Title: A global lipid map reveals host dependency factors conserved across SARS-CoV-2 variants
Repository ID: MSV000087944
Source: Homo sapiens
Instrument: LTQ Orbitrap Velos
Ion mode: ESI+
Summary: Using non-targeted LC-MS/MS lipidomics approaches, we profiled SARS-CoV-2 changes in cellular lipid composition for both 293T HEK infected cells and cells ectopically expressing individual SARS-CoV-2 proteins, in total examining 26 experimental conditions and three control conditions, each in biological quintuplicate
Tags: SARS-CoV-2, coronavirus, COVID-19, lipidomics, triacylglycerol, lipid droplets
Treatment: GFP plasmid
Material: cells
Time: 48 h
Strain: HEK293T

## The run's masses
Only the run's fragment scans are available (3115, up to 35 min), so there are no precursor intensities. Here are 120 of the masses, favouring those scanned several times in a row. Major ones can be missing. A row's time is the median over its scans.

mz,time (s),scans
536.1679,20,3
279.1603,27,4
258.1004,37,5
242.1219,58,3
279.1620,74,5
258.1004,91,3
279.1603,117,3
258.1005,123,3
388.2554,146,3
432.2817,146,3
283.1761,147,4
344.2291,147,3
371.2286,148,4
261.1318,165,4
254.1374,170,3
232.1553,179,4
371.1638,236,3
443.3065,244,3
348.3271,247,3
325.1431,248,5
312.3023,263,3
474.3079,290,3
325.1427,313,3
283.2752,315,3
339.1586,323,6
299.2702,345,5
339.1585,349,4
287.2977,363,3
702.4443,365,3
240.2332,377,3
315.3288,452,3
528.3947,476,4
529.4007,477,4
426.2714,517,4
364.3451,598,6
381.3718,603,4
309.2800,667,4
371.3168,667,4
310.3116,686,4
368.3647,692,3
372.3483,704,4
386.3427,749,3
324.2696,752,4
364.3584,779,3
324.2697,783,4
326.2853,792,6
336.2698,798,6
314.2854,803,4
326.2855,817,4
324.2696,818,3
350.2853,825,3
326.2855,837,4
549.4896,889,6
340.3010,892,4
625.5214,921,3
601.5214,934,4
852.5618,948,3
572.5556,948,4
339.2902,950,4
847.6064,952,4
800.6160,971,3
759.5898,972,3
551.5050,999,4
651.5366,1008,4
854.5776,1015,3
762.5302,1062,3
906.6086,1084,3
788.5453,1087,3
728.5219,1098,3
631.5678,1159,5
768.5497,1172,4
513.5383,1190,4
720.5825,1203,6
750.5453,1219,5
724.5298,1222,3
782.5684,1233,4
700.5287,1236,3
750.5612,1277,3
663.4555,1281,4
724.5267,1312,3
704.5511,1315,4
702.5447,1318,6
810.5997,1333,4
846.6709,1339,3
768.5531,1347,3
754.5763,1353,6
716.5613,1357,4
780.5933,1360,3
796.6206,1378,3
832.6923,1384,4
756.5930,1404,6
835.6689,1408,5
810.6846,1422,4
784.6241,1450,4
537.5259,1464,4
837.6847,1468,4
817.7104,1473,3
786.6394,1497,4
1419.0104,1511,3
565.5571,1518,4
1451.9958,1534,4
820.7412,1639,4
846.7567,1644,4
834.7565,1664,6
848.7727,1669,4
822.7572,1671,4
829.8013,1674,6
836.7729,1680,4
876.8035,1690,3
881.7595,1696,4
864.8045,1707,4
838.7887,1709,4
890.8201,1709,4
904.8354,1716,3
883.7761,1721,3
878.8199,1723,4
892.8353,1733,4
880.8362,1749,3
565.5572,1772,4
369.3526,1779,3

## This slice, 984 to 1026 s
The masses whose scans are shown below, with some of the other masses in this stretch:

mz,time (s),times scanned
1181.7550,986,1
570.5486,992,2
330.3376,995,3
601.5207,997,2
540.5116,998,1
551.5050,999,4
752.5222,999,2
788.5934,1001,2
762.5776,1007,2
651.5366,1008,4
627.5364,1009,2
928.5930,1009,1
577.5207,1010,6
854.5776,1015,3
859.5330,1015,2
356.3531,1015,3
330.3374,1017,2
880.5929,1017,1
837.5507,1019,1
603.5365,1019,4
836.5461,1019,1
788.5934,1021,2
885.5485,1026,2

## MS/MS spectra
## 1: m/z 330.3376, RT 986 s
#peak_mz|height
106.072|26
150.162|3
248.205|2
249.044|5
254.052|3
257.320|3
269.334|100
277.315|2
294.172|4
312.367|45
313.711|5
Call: Tentative composition C20H44NO2+. Some main peaks are unassigned, so the spectrum may be mixed.

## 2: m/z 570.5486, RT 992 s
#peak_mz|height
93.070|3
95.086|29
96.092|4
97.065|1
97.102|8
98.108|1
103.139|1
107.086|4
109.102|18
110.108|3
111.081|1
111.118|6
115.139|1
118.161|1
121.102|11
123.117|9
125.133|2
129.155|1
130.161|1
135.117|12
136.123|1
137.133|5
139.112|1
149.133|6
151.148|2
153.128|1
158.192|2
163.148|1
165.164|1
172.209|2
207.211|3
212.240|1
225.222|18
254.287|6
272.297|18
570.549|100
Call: Tentative composition C35H72NO4+. This scan alone may not settle the call.
Peak formulas, by exact mass: 570.549 C35H72NO4+ precursor | 225.222 C15H29O+ | 207.211 C15H27+ | 163.148 C12H19+ | 153.128 C10H17O+ | 151.148 C11H19+ | 149.133 C11H17+ | 139.112 C9H15O+ | 137.133 C10H17+ | 135.117 C10H15+ | 125.133 C9H17+ | 123.117 C9H15+ | 121.102 C9H13+ | 111.118 C8H15+ | 109.102 C8H13+ | 107.086 C8H11+ | 97.102 C7H13+ | 95.086 C7H11+ | 93.070 C7H9+

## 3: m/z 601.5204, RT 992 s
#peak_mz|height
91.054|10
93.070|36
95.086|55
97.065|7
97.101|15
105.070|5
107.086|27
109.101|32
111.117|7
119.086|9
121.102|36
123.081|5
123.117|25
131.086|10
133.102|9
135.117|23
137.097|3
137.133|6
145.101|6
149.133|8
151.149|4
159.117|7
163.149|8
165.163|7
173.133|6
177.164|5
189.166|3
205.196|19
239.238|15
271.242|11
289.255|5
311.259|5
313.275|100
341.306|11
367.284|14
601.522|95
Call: Tentative composition C39H69O4+.
Peak formulas, by exact mass: 601.522 C39H69O4+ precursor | 341.306 C21H41O3+ | 313.275 C19H37O3+ | 311.259 C19H35O3+ | 239.238 C16H31O+ | 205.196 C15H25+ | 177.164 C13H21+ | 173.133 C13H17+ | 165.163 C12H21+ | 163.149 C12H19+ | 159.117 C12H15+ | 151.149 C11H19+ | 149.133 C11H17+ | 145.101 C11H13+ | 137.133 C10H17+ | 135.117 C10H15+ | 133.102 C10H13+ | 131.086 C10H11+ | 123.117 C9H15+ | 123.081 C8H11O+ | 121.102 C9H13+ | 119.086 C9H11+ | 111.117 C8H15+ | 109.101 C8H13+ | 107.086 C8H11+ | 105.070 C8H9+ | 97.101 C7H13+ | 97.065 C6H9O+ | 95.086 C7H11+ | 93.070 C7H9+ | 91.054 C7H7+

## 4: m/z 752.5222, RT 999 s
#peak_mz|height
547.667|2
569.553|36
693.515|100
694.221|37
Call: Ion formula C40H76NNaO8P+; adduct and structure open. This scan alone may not settle the call.

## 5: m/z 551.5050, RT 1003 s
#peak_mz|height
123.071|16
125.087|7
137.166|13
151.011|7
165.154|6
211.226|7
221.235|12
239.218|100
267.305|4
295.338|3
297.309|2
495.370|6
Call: Tentative composition C35H67O4+. Some main peaks are unassigned, so the spectrum may be mixed.

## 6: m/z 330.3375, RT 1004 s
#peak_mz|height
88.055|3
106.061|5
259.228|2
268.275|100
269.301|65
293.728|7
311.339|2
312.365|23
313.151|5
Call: Tentative composition C20H44NO2+.

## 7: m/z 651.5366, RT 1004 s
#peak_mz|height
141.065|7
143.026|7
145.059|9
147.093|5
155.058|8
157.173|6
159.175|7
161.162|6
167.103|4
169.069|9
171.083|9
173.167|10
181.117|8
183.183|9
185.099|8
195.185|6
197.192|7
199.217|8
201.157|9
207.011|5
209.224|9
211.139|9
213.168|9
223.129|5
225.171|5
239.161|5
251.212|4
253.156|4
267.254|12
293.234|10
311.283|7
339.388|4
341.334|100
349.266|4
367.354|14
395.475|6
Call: Ion formula C43H71O4+; adduct and structure open. This scan alone may not settle the call. Some main peaks are unassigned, so the spectrum may be mixed.

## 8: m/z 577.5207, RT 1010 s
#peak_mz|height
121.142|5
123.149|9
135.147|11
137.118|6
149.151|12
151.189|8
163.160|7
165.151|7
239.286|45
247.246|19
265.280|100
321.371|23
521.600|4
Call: Ion formula C37H69O4+; adduct and structure open. This scan alone may not settle the call. Some main peaks are unassigned, so the spectrum may be mixed.

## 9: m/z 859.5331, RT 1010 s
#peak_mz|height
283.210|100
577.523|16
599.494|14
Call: Tentative composition C43H81NaO13P+. This ion alone may not settle the call. Some main peaks are unassigned, so the spectrum may be mixed.

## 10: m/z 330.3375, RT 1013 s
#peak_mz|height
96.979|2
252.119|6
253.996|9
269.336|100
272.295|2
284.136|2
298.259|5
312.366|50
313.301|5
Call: Tentative composition C20H44NO2+. Some main peaks are unassigned, so the spectrum may be mixed.

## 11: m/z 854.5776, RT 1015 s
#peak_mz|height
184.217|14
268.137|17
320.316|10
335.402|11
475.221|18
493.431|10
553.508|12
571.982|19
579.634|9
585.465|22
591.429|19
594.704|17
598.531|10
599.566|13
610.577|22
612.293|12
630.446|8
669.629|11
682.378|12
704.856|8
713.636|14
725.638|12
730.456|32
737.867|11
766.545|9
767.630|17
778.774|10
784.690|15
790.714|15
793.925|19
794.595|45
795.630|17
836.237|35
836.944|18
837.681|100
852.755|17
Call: Tentative composition C43H85NO13P+. This scan alone may not settle the call.

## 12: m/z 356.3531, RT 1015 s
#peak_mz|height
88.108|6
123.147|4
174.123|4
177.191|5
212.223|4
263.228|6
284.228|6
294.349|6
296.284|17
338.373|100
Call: Tentative composition C22H46NO2+. Some main peaks are unassigned, so the spectrum may be mixed.

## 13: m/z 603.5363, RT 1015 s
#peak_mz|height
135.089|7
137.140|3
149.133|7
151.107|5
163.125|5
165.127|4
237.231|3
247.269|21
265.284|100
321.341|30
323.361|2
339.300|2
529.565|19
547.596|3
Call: Ion formula C39H71O4+; adduct and structure open. This scan alone may not settle the call. Some main peaks are unassigned, so the spectrum may be mixed.

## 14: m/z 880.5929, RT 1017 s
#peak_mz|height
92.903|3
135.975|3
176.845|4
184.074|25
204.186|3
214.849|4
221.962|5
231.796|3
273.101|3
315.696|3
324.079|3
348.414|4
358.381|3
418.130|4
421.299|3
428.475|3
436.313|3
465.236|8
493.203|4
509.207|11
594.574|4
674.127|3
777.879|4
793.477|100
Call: Tentative composition C45H87NO13P+. This scan alone may not settle the call.

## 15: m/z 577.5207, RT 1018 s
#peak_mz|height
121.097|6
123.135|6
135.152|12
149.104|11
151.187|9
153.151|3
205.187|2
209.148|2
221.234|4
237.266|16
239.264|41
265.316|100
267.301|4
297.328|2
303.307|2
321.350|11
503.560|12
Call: Tentative composition C37H69O4+. This scan alone may not settle the call. Some main peaks are unassigned, so the spectrum may be mixed.

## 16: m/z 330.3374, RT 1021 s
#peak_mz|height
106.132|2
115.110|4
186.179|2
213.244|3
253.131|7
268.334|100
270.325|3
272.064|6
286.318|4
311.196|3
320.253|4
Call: Ion formula C20H44NO2+; adduct and structure open. This scan alone may not settle the call.

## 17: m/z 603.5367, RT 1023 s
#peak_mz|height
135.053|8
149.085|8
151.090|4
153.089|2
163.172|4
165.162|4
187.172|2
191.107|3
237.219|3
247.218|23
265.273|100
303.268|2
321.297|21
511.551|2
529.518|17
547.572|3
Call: Tentative composition C39H71O4+. This scan alone may not settle the call. Some main peaks are unassigned, so the spectrum may be mixed.

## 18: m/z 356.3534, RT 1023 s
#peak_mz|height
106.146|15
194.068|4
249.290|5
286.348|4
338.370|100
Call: Ion formula C22H46NO2+; adduct and structure open. Some main peaks are unassigned, so the spectrum may be mixed.

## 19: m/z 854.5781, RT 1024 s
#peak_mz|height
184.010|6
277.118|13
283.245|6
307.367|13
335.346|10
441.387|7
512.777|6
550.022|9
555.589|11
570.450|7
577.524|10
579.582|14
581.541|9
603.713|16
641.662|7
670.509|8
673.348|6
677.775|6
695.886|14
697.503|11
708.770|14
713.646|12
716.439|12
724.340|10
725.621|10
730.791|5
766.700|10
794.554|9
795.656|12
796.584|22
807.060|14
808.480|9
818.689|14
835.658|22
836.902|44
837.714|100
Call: Tentative composition C43H85NO13P+. Some main peaks are unassigned, so the spectrum may be mixed.

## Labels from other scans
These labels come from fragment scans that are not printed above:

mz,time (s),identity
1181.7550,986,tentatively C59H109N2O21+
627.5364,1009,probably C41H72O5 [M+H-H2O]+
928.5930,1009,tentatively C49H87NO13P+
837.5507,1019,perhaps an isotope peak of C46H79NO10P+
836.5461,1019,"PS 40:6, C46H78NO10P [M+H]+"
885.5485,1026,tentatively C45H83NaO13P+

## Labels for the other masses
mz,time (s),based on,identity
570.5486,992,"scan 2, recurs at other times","tentatively C35H72NO4+ (perhaps background, or a peak's tail)"
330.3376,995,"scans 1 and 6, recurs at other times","tentatively C20H44NO2+ (the spectrum may be mixed) (perhaps background, or a peak's tail)"
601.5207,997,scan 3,tentatively C39H69O4+
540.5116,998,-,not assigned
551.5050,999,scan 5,tentatively C35H67O4+ (the spectrum may be mixed)
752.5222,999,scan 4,probably C40H76NNaO8P+
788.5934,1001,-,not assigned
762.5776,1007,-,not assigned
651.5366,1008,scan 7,probably C43H71O4+ (the spectrum may be mixed)
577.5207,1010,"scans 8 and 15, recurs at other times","probably C37H69O4+ (the spectrum may be mixed) (perhaps background, or a peak's tail)"
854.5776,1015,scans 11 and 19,tentatively C43H85NO13P+
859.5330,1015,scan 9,tentatively C43H81NaO13P+ (the spectrum may be mixed)
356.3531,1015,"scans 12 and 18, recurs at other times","tentatively C22H46NO2+ (the spectrum may be mixed) (perhaps background, or a peak's tail)"
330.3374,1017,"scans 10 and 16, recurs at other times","tentatively C20H44NO2+ (the spectrum may be mixed) (perhaps background, or a peak's tail)"
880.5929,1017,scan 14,tentatively C45H87NO13P+
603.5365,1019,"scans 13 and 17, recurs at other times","probably C39H71O4+ (the spectrum may be mixed) (perhaps background, or a peak's tail)"
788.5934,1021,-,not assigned